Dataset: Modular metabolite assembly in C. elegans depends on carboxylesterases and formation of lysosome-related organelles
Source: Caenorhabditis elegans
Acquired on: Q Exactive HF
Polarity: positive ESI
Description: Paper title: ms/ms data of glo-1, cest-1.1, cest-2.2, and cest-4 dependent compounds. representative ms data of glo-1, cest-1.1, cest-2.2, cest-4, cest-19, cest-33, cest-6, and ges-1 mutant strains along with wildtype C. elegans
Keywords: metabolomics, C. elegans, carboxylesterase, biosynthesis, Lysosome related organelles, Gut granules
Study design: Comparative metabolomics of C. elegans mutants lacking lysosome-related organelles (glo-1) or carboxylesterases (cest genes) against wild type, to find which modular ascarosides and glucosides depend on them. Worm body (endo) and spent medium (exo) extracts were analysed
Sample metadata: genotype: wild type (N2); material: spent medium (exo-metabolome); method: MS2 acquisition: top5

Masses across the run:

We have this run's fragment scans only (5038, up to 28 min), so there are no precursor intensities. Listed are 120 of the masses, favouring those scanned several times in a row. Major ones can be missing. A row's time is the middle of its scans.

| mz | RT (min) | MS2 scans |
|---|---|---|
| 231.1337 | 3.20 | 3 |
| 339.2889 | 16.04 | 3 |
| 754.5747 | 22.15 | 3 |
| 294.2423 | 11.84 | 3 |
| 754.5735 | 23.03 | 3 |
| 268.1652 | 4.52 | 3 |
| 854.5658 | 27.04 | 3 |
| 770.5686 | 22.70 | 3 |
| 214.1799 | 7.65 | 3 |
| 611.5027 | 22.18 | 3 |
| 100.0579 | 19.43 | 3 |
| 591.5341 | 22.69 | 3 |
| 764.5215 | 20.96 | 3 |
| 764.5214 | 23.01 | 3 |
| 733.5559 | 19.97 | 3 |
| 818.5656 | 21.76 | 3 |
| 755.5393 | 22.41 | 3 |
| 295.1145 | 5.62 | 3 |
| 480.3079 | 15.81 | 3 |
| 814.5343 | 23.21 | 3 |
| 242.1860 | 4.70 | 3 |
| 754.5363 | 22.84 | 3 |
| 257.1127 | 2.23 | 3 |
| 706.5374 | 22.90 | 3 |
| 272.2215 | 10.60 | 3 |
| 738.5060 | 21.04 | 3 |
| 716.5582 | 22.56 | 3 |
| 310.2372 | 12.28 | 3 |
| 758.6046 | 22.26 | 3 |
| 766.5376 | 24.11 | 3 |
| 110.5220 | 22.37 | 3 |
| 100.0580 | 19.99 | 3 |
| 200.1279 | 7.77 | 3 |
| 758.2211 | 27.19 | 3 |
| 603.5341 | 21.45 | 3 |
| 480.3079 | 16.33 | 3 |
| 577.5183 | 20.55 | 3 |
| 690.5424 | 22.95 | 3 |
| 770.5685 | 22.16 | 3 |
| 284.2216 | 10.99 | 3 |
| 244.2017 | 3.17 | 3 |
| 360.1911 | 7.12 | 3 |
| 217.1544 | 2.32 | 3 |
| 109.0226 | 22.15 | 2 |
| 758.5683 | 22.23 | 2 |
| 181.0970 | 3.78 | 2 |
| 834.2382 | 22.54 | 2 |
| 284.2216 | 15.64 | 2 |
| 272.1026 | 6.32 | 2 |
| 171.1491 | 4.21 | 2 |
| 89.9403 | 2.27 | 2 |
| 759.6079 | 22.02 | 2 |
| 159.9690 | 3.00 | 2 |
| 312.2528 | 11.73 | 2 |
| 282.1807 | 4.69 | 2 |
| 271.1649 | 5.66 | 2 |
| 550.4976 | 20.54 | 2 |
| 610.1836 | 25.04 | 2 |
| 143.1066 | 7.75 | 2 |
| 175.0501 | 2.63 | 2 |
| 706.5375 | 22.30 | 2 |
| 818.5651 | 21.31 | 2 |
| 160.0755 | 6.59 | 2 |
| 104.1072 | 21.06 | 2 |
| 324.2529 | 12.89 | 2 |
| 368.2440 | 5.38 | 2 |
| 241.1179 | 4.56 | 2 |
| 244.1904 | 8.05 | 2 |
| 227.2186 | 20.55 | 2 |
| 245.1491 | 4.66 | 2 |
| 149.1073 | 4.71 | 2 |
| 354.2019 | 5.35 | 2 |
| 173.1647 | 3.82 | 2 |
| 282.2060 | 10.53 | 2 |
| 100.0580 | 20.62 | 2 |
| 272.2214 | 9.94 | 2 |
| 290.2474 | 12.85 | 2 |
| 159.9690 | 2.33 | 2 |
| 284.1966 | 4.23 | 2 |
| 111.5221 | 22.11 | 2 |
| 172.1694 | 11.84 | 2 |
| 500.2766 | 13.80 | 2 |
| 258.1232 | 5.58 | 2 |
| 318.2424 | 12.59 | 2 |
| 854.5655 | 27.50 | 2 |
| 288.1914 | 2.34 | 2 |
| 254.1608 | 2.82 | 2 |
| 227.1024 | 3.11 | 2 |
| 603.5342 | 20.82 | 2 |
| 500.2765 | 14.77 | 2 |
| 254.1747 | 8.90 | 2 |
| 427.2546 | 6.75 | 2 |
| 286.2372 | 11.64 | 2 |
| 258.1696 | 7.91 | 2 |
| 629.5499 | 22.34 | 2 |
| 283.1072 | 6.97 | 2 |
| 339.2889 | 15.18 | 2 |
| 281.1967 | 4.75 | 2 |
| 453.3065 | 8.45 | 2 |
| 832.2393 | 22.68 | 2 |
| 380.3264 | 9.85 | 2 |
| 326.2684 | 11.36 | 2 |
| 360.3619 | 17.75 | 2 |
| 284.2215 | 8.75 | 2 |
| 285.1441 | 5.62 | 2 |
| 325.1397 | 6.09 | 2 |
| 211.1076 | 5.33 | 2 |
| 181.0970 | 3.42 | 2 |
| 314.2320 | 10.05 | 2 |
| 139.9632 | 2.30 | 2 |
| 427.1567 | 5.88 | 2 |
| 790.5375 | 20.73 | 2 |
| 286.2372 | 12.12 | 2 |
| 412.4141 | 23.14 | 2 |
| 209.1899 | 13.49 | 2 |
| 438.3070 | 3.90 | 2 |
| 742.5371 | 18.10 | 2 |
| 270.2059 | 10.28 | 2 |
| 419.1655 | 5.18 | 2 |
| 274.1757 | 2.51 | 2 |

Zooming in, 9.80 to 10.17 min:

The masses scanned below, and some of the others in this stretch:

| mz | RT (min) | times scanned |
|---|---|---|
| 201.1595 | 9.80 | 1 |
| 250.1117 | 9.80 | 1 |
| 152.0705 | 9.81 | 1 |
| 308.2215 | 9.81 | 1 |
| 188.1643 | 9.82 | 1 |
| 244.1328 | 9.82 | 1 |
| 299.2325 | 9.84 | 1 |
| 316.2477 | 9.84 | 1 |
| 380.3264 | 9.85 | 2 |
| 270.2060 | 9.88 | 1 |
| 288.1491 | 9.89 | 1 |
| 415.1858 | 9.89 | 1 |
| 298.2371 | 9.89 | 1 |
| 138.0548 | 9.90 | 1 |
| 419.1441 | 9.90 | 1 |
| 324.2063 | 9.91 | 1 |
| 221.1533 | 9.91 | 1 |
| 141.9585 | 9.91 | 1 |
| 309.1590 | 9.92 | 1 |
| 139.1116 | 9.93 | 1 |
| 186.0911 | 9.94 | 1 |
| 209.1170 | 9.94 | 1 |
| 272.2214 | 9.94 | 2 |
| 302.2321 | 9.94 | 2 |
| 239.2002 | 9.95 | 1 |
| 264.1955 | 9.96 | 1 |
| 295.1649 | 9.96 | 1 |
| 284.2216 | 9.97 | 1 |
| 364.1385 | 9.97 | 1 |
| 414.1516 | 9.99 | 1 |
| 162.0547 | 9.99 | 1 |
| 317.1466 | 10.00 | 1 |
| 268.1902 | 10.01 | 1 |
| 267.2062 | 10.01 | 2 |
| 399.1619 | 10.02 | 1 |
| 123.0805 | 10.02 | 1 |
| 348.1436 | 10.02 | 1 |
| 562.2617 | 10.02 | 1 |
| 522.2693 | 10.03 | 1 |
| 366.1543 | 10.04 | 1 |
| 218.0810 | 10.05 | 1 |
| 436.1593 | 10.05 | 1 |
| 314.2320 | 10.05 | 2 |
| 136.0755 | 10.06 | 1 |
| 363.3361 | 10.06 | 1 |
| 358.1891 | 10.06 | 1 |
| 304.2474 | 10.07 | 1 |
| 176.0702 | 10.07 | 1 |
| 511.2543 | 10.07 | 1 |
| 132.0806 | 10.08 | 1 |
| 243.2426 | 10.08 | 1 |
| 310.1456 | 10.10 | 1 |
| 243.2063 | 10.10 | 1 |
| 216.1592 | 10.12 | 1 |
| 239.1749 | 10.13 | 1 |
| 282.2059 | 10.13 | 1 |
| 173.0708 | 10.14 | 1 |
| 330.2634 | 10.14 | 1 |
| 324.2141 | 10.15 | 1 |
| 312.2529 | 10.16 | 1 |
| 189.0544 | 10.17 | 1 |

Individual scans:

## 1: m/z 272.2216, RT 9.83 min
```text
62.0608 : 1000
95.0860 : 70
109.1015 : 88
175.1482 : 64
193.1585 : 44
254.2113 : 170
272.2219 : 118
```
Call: C15H30NO3+; most likely C15H29NO3 as [M+H]+. No structure assigned.
Structure candidates for C15H29NO3 [M+H]+, most likely first: CC(=O)CCCCCCCCCCC(=O)NCCO (in silico) 14%; something else 86%
Annotated peaks: 62.0608 C2H8NO+; 95.0860 C7H11+; 109.1015 C8H13+; 175.1482 C13H19+; 193.1585 C13H21O+; 254.2113 C15H28NO2+ (H2O lost); 272.2219 C15H30NO3+ (precursor)

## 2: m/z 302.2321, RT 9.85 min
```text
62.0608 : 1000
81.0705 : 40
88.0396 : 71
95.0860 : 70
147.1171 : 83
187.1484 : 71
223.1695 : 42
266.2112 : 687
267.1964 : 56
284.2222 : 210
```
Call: C16H32NO4+; most likely C16H31NO4 as [M+H]+. No structure assigned.
Annotated peaks: 62.0608 C2H8NO+; 81.0705 C6H9+; 88.0396 C3H6NO2+; 95.0860 C7H11+; 147.1171 C11H15+; 187.1484 C14H19+; 223.1695 C14H23O2+; 267.1964 C16H27O3+ (H2O + NH3 lost); 284.2222 C16H30NO3+ (H2O lost)

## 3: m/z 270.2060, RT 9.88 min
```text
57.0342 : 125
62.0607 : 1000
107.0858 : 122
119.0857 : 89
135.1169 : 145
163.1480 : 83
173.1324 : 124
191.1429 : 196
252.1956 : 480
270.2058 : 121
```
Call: Ion formula C15H28NO3+; adduct and structure open. Likely class: Organonitrogen compounds.
Annotated peaks: 57.0342 C3H5O+; 62.0607 C2H8NO+; 107.0858 C8H11+; 119.0857 C9H11+; 135.1169 C10H15+; 163.1480 C12H19+; 173.1324 C13H17+; 191.1429 C13H19O+; 252.1956 C15H26NO2+ (H2O lost); 270.2058 C15H28NO3+ (precursor)

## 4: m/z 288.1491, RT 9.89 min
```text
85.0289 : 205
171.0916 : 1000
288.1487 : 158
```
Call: Ion formula probably C19H18N3+.
Annotated peaks: 171.0916 C11H11N2+; 288.1487 C19H18N3+ (precursor)

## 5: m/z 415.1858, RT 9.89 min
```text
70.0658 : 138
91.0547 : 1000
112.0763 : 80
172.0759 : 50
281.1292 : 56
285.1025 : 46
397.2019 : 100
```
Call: Ion formula probably C22H27N2O6+.
Structure candidates for C22H26N2O6 [M+H]+, most likely first: 2,6-bis(phenylmethoxycarbonylamino)hexanoic acid, O=C(NCCCCC(NC(=O)OCc1ccccc1)C(=O)O)OCc1ccccc1 17%; CN(C(=O)OCc1ccccc1)C(CCCNC(=O)OCc1ccccc1)C(=O)O 6%; something else 77%
Annotated peaks: 70.0658 C4H8N+; 91.0547 C7H7+; 112.0763 C6H10NO+; 172.0759 C11H10NO+; 281.1292 C17H17N2O2+; 285.1025 C19H13N2O+

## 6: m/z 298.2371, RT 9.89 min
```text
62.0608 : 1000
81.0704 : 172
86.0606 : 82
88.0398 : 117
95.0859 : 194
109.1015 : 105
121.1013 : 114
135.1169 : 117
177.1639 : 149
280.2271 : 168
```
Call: Ion formula C17H32NO3+; adduct and structure open.
Annotated peaks: 62.0608 C2H8NO+; 81.0704 C6H9+; 86.0606 C4H8NO+; 88.0398 C3H6NO2+; 95.0859 C7H11+; 109.1015 C8H13+; 121.1013 C9H13+; 135.1169 C10H15+; 177.1639 C13H21+; 280.2271 C17H30NO2+ (H2O lost)

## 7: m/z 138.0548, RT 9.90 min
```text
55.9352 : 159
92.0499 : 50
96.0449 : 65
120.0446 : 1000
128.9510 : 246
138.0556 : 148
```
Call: Ion formula C7H8NO2+; adduct and structure open.
Annotated peaks: 92.0499 C6H6N+ (CH2O2 lost); 96.0449 C5H6NO+ (C2H2O lost); 120.0446 C7H6NO+ (H2O lost); 138.0556 C7H8NO2+ (precursor)

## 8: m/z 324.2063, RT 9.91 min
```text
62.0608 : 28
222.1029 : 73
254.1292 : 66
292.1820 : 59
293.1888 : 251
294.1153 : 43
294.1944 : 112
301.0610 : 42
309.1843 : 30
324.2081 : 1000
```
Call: Ion formula probably C20H26N3O+.
Annotated peaks: 62.0608 C2H8NO+; 222.1029 C14H12N3+; 254.1292 C15H16N3O+ (C5H10 lost); 292.1820 C19H22N3+ (CH4O lost); 293.1888 C19H23N3+•; 309.1843 C19H23N3O+•; 324.2081 C20H26N3O+ (precursor)

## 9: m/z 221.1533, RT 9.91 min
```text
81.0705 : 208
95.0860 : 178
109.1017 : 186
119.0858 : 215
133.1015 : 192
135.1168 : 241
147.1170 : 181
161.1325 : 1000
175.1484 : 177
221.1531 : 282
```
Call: Ion formula C14H21O2+; adduct and structure open.
Structure candidates, most likely first: 1-oxacyclopentadeca-7,10,13-trien-2-one, O=C1CCCCC=CCC=CCC=CCO1 as [M+H]+ 6%; 1a,1b-dihomo-jasmonic acid, CCC=CCC1C(=O)CCC1CCCC(=O)O as [M+H-H2O]+ 6%; C=C1CCC=C(C)CCC2CC(=O)OCC12 as [M+H]+ 3%; something else 85%
Annotated peaks: 81.0705 C6H9+; 95.0860 C7H11+; 109.1017 C8H13+; 119.0858 C9H11+; 133.1015 C10H13+ (C4H8O2 lost); 135.1168 C10H15+ (C4H6O2 lost); 147.1170 C11H15+ (C3H6O2 lost); 161.1325 C12H17+ (C2H4O2 lost); 175.1484 C13H19+ (CH2O2 lost); 221.1531 C14H21O2+ (precursor)

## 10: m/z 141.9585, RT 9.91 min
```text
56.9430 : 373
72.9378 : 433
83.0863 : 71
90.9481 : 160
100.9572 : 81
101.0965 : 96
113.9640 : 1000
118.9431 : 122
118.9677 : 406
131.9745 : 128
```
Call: Reads as inorganic or metal-containing ion.

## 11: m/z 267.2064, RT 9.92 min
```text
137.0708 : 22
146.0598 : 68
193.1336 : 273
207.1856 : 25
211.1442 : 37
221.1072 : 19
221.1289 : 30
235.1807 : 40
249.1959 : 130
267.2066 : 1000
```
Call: Ion formula probably C15H27N2O2+.
Annotated peaks: 137.0708 C7H9N2O+; 146.0598 C9H8NO+; 193.1336 C11H17N2O+ (C4H10O lost); 207.1856 C13H23N2+ (C2H4O2 lost); 211.1442 C11H19N2O2+ (C4H8 lost); 235.1807 C14H23N2O+ (CH4O lost); 267.2066 C15H27N2O2+ (precursor)

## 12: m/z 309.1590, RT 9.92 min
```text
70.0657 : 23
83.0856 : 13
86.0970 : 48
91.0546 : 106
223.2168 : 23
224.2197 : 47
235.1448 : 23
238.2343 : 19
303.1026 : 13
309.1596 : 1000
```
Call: Ion formula probably C19H21N2O2+.
Annotated peaks: 70.0657 C4H8N+; 83.0856 C6H11+; 86.0970 C5H12N+; 91.0546 C7H7+; 309.1596 C19H21N2O2+ (precursor)

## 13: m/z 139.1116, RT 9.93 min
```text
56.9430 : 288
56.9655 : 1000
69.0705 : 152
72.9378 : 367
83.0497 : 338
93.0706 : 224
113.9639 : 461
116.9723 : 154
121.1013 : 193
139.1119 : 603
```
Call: C9H15O+; most likely C9H14O as [M+H]+. No structure assigned.

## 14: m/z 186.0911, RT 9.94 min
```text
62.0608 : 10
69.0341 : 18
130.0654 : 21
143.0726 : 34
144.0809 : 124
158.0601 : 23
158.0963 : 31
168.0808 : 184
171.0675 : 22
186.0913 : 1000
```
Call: C12H12NO+; most likely C12H11NO as [M+H]+. No structure assigned.
Annotated peaks: 69.0341 C4H5O+; 130.0654 C9H8N+ (C3H4O lost); 143.0726 C10H9N+•; 144.0809 C10H10N+ (C2H2O lost); 158.0601 C10H8NO+ (C2H4 lost); 158.0963 C11H12N+ (CO lost); 168.0808 C12H10N+ (H2O lost); 171.0675 C11H9NO+•; 186.0913 C12H12NO+ (precursor)

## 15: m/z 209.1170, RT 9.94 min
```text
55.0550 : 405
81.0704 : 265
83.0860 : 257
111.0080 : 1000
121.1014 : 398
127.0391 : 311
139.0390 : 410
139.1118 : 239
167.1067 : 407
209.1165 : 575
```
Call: Ion formula C12H17O3+; adduct and structure open.
Annotated peaks: 55.0550 C4H7+; 81.0704 C6H9+; 83.0860 C6H11+; 111.0080 C5H3O3+ (C7H14 lost); 121.1014 C9H13+ (C3H4O3 lost); 127.0391 C6H7O3+ (C6H10 lost); 139.0390 C7H7O3+ (C5H10 lost); 139.1118 C9H15O+ (C3H2O2 lost); 167.1067 C10H15O2+ (C2H2O lost); 209.1165 C12H17O3+ (precursor)

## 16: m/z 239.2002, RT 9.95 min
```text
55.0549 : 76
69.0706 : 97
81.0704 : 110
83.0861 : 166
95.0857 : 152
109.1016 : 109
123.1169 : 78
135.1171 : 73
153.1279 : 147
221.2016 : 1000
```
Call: Ion formula C15H27O2+; adduct and structure open. Much of the strong signal is not assigned to this ion.

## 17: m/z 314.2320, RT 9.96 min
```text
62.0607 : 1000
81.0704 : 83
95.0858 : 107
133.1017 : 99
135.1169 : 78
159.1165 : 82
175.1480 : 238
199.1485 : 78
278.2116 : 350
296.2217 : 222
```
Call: Ion formula C17H32NO4+; adduct and structure open.
Annotated peaks: 62.0607 C2H8NO+; 81.0704 C6H9+; 95.0858 C7H11+; 133.1017 C10H13+; 135.1169 C10H15+; 159.1165 C12H15+; 199.1485 C15H19+; 278.2116 C17H28NO2+ (2 H2O lost)

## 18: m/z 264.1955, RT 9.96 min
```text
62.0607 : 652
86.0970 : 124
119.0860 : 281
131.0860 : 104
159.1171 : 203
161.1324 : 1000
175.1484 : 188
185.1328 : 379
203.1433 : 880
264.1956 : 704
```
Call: N-acylethanolamine; NAE 14:4; C16H25NO2; [M+H]+. Double-bond position and branching are not determined.
Annotated peaks: 62.0607 C2H8NO+; 119.0860 C9H11+; 131.0860 C10H11+; 159.1171 C12H15+; 161.1324 C12H17+; 175.1484 C13H19+ (C3H7NO2 lost); 185.1328 C14H17+; 203.1433 C14H19O+ (C2H7NO lost); 264.1956 C16H26NO2+ (precursor)

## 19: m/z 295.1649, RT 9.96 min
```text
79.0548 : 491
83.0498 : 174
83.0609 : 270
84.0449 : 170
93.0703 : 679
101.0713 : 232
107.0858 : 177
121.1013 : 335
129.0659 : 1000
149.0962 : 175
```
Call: C15H23N2O4+; most likely C15H22N2O4 as [M+H]+. No structure assigned. Likely class: Carboxylic acids and derivatives.
Annotated peaks: 79.0548 C6H7+; 83.0498 C5H7O+; 83.0609 C4H7N2+; 84.0449 C4H6NO+; 93.0703 C7H9+; 101.0713 C4H9N2O+; 107.0858 C8H11+; 121.1013 C9H13+; 129.0659 C5H9N2O2+; 149.0962 C10H13O+

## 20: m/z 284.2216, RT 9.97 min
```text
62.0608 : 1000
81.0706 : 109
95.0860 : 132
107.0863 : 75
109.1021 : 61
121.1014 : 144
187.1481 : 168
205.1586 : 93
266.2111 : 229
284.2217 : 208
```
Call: Elutes with scan 2, and together they fit one molecule, C16H31NO4, as [M+H]+ there and [M+H-H2O]+ here. So this ion is probably C16H30NO3+.
Annotated peaks: 62.0608 C2H8NO+; 81.0706 C6H9+; 95.0860 C7H11+; 107.0863 C8H11+; 109.1021 C8H13+; 121.1014 C9H13+; 187.1481 C14H19+; 205.1586 C14H21O+; 284.2217 C16H30NO3+ (precursor)

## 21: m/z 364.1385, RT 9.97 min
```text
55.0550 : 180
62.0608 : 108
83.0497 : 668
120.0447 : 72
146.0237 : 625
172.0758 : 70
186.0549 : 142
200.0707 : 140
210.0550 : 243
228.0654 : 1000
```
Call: Ion formula probably C18H22NO7+. Another ion of the same compound would help confirm this.
Annotated peaks: 55.0550 C4H7+; 62.0608 C2H8NO+; 83.0497 C5H7O+; 120.0447 C7H6NO+; 172.0758 C11H10NO+; 186.0549 C11H8NO2+; 200.0707 C12H10NO2+; 228.0654 C13H10NO3+

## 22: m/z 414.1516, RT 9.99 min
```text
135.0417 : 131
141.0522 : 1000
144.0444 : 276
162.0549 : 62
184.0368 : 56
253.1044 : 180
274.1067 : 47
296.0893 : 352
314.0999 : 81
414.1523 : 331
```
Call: Small ions: 144.0444 C9H6NO+. Formula: undetermined. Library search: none.

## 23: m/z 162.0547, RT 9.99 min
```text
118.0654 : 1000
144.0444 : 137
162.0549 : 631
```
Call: [M+H]+ of Indole-3-carboxylic acid (C9H7NO2); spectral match. O=C(O)c1c[nH]c2ccccc12. Class: Organoheterocyclic compounds > Indoles and derivatives.
Annotated peaks: 118.0654 C8H8N+ (CO2 lost); 144.0444 C9H6NO+ (H2O lost); 162.0549 C9H8NO2+ (precursor)

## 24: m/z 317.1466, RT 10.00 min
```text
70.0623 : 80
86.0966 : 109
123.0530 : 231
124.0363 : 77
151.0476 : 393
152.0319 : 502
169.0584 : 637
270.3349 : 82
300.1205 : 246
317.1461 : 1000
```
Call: Comes out with scan 19, and together they fit one molecule, C15H22N2O4, as [M+H]+ there and [M+Na]+ here. Without that clue: Mass differences fit NH3 to 300.1205. Small ions: 86.0966 C5H12N+. Candidate ion formulas, none certain: C10H26N2O7P+ 0.20. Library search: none.

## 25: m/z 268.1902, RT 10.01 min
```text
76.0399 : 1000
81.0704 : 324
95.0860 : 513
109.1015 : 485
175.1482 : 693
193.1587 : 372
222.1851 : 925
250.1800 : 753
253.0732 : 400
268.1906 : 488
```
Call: Tentatively the lipid FA 13:1;O amide of glycine (C15H27NO4, [M+H-H2O]+).
Annotated peaks: 76.0399 C2H6NO2+; 81.0704 C6H9+; 95.0860 C7H11+; 109.1015 C8H13+; 175.1482 C13H19+ (C2H7NO3 lost); 193.1587 C13H21O+ (C2H5NO2 lost); 222.1851 C14H24NO+ (CH2O2 lost); 250.1800 C15H24NO2+ (H2O lost); 268.1906 C15H26NO3+ (precursor)

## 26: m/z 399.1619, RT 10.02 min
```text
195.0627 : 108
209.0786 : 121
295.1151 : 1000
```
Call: C17H28NaO9+; most likely C17H28O9 as [M+Na]+. No structure assigned.

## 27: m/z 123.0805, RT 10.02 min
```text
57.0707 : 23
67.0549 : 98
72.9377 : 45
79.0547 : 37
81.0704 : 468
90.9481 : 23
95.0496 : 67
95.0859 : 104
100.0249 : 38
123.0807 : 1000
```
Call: C8H11O+; most likely C8H10O as [M+H]+. No structure assigned.
Structure candidates for C8H10O [M+H]+, most likely first: 4-Ethylphenol, CCc1ccc(O)cc1 7%; 1-Phenylethanol, CC(O)c1ccccc1 7%; 2-Ethylphenol, CCc1ccccc1O 4%; 2-Methylbenzyl alcohol, Cc1ccccc1CO 3%; something else 79%
Annotated peaks: 57.0707 C4H9+ (C4H2O lost); 67.0549 C5H7+ (C3H4O lost); 79.0547 C6H7+ (C2H4O lost); 81.0704 C6H9+ (C2H2O lost); 95.0496 C6H7O+ (C2H4 lost); 95.0859 C7H11+ (CO lost); 123.0807 C8H11O+ (precursor)

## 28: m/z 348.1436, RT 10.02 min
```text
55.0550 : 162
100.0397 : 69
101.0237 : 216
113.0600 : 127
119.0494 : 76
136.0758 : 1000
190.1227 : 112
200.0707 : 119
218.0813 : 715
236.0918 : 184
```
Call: Ion formula probably C18H22NO6+.
Annotated peaks: 55.0550 C4H7+; 100.0397 C4H6NO2+; 101.0237 C4H5O3+; 113.0600 C6H9O2+; 119.0494 C8H7O+; 136.0758 C8H10NO+; 190.1227 C12H16NO+; 200.0707 C12H10NO2+; 218.0813 C12H12NO3+; 236.0918 C12H14NO4+

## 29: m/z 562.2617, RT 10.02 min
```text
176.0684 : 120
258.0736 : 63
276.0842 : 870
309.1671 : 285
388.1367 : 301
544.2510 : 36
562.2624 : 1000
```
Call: [M+Na]+ of C27H41NO10; best candidate, uncertain: osas#10, CC(CCCCCCC(=O)O)OC1OC(C)C(OC(=O)CCC(=O)NCC(O)c2ccc(O)cc2)CC1O.
Structure candidates for C27H41NO10 [M+Na]+, most likely first: osas#10, CC(CCCCCCC(=O)O)OC1OC(C)C(OC(=O)CCC(=O)NCC(O)c2ccc(O)cc2)CC1O 55%; something else 45%
Annotated peaks: 176.0684 C8H11NNaO2+; 258.0736 C12H13NNaO4+; 276.0842 C12H15NNaO5+; 388.1367 C18H23NNaO7+; 562.2624 C27H41NNaO10+ (precursor)

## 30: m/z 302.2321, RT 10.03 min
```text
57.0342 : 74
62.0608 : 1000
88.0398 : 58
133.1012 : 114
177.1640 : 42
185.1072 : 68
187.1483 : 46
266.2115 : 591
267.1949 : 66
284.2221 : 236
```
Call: C16H32NO4+; most likely C16H31NO4 as [M+H]+. No structure assigned.
Annotated peaks: 57.0342 C3H5O+; 62.0608 C2H8NO+; 88.0398 C3H6NO2+; 133.1012 C10H13+; 177.1640 C13H21+; 187.1483 C14H19+; 266.2115 C16H28NO2+ (2 H2O lost); 284.2221 C16H30NO3+ (H2O lost)

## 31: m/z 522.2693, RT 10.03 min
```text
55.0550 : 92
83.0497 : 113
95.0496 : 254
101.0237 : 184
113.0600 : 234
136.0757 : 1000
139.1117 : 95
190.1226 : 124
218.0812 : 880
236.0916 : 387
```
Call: Tentatively osas#10, CC(CCCCCCC(=O)O)OC1OC(C)C(OC(=O)CCC(=O)NCC(O)c2ccc(O)cc2)CC1O or a related isomer (C27H41NO10, [M+H-H2O]+).
Structure candidates, most likely first: osas#10, CC(CCCCCCC(=O)O)OC1OC(C)C(OC(=O)CCC(=O)NCC(O)c2ccc(O)cc2)CC1O as [M+H-H2O]+ 20%; CC(CCCCCCC(=O)O)OC1OC(C)C(OC(=O)CCC(=O)NC=Cc2ccc(O)cc2)CC1O as [M+H]+ (in silico) 3%; something else 77%
Annotated peaks: 55.0550 C4H7+; 83.0497 C5H7O+; 95.0496 C6H7O+; 101.0237 C4H5O3+; 113.0600 C6H9O2+; 136.0757 C8H10NO+; 139.1117 C9H15O+; 190.1226 C12H16NO+; 218.0812 C12H12NO3+; 236.0916 C12H14NO4+

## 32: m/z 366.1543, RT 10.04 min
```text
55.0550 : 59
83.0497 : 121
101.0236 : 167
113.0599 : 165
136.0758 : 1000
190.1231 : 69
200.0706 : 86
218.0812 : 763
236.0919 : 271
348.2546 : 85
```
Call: Ion formula C18H24NO7+; adduct and structure open.
Annotated peaks: 55.0550 C4H7+; 83.0497 C5H7O+; 101.0236 C4H5O3+; 113.0599 C6H9O2+; 136.0758 C8H10NO+; 190.1231 C12H16NO+; 200.0706 C12H10NO2+; 218.0812 C12H12NO3+; 236.0919 C12H14NO4+

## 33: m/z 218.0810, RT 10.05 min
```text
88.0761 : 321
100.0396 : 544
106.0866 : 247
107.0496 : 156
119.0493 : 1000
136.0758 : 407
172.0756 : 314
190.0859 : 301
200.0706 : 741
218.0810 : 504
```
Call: Ion formula C12H12NO3+; adduct and structure open.
Annotated peaks: 100.0396 C4H6NO2+; 107.0496 C7H7O+; 119.0493 C8H7O+ (C4H5NO2 lost); 136.0758 C8H10NO+ (C4H2O2 lost); 172.0756 C11H10NO+ (CH2O2 lost); 190.0859 C11H12NO2+ (CO lost); 200.0706 C12H10NO2+ (H2O lost); 218.0810 C12H12NO3+ (precursor)

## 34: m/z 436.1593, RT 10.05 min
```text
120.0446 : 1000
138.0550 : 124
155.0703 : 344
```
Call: Small ions: 155.0703 C8H11O3+, 138.0550 C7H8NO2+. Candidate ion formulas, none certain: C21H26NO9+ 0.88. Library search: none.

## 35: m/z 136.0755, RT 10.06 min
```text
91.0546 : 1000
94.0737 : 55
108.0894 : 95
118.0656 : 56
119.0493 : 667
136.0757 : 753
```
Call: Ion formula C8H10NO+; adduct and structure open. May be an in-source fragment.
Annotated peaks: 91.0546 C7H7+ (CH3NO lost); 118.0656 C8H8N+ (H2O lost); 119.0493 C8H7O+ (NH3 lost); 136.0757 C8H10NO+ (precursor)

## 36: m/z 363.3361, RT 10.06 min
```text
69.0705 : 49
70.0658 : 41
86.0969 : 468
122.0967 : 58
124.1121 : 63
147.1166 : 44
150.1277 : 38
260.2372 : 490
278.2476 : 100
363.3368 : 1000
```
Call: Ion formula C23H43N2O+; adduct and structure open.
Annotated peaks: 69.0705 C5H9+; 70.0658 C4H8N+; 86.0969 C5H12N+; 122.0967 C8H12N+; 124.1121 C8H14N+; 147.1166 C11H15+; 150.1277 C10H16N+; 260.2372 C18H30N+; 363.3368 C23H43N2O+ (precursor)

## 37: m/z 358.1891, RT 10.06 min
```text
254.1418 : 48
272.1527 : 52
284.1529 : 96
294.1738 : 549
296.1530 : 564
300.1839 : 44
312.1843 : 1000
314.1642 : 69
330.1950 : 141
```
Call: Mass differences fit CO to 330.1950, CH2O2 to 312.1843, CH2O2 + H2O to 294.1738. Candidate ion formulas, none certain: C17H29ClN3O3+ 0.24. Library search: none.

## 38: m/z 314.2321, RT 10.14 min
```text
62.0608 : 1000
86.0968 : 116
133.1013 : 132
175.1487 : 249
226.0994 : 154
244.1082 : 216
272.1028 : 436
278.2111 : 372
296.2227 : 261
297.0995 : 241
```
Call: Ion formula C17H32NO4+; adduct and structure open.
Annotated peaks: 62.0608 C2H8NO+; 86.0968 C5H12N+; 133.1013 C10H13+; 296.2227 C17H30NO3+ (H2O lost)

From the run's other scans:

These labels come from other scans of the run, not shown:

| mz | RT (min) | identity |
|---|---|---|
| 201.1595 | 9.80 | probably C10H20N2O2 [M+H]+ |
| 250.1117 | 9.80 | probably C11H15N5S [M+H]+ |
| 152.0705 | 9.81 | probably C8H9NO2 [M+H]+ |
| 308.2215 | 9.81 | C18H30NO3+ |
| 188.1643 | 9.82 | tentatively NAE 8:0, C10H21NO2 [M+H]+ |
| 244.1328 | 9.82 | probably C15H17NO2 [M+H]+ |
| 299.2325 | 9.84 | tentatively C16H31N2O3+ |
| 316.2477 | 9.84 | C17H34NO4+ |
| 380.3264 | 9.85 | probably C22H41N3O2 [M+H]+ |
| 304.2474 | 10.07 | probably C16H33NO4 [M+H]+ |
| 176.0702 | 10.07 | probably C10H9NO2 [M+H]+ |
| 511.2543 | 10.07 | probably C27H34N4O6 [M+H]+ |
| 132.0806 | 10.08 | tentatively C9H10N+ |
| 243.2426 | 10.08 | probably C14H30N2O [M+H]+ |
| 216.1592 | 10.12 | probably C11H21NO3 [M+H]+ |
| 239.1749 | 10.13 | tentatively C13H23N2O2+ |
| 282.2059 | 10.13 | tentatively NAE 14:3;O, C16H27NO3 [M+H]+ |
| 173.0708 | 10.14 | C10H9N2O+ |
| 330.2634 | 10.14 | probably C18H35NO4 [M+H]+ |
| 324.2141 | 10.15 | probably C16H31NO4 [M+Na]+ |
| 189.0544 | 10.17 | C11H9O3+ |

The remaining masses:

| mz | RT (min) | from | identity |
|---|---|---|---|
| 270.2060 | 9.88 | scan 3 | C15H28NO3+ |
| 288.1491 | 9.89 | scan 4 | tentatively C19H18N3+ |
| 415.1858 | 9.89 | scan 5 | tentatively C22H27N2O6+ |
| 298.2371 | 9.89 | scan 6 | C17H32NO3+ |
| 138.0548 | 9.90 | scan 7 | C7H8NO2+ |
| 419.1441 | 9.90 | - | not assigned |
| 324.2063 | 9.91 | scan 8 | tentatively C20H26N3O+ |
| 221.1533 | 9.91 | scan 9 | C14H21O2+ |
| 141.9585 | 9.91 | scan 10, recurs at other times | probably an inorganic or metal-containing ion (perhaps background, or a peak's tail) |
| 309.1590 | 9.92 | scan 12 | tentatively C19H21N2O2+ |
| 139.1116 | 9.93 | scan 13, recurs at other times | probably C9H14O [M+H]+ (perhaps background, or a peak's tail) |
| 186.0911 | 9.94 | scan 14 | probably C12H11NO [M+H]+ |
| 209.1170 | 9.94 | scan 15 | C12H17O3+ |
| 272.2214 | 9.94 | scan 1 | probably C15H29NO3 [M+H]+ |
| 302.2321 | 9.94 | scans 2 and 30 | probably C16H31NO4 [M+H]+ |
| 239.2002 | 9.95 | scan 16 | probably C15H27O2+ (the spectrum may be mixed) |
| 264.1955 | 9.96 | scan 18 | NAE 14:4, C16H25NO2 [M+H]+ |
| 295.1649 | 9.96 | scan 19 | probably C15H22N2O4 [M+H]+ |
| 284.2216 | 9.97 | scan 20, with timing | probably [M+H-H2O]+ of the molecule that gives 302.2321 (C16H31NO4) |
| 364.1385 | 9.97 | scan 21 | tentatively C18H22NO7+ |
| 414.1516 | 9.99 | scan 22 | not assigned |
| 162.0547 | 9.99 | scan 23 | putatively Indole-3-carboxylic acid, C9H7NO2 [M+H]+ |
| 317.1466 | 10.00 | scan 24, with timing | probably [M+Na]+ of the molecule that gives 295.1649 (C15H22N2O4) |
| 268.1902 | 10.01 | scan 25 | tentatively FA 13:1;O amide of glycine, C15H27NO4 [M+H-H2O]+ |
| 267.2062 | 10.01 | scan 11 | tentatively C15H27N2O2+ |
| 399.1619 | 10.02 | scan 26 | probably C17H28O9 [M+Na]+ |
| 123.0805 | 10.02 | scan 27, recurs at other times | probably C8H10O [M+H]+ (perhaps background, or a peak's tail) |
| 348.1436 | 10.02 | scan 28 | tentatively C18H22NO6+ |
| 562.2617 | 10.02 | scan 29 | tentatively osas#10, C27H41NO10 [M+Na]+ |
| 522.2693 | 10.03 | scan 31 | tentatively osas#10 or an isomer, C27H41NO10 [M+H-H2O]+ |
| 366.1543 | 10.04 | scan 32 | C18H24NO7+ |
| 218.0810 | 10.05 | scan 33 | C12H12NO3+ |
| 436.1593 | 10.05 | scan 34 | not assigned |
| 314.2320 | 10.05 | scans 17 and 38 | C17H32NO4+ |
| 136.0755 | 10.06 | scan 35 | C8H10NO+ |
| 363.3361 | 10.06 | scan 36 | C23H43N2O+ |
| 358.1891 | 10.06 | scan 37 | not assigned |
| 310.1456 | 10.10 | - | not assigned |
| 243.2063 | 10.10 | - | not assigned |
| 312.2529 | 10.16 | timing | probably [M+H-H2O]+ of the molecule that gives 330.2634 (C18H35NO4) |

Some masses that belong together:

- At 9.94 min, 2 masses probably come from one molecule, C16H31NO4: 302.2321 [M+H]+ and 284.2216 [M+H-H2O]+.
- At 9.96 min, 2 masses probably come from one molecule, C15H22N2O4: 295.1649 [M+H]+ and 317.1466 [M+Na]+.
- At 10.14 min, 2 masses probably come from one molecule, C18H35NO4: 330.2634 [M+H]+ and 312.2529 [M+H-H2O]+.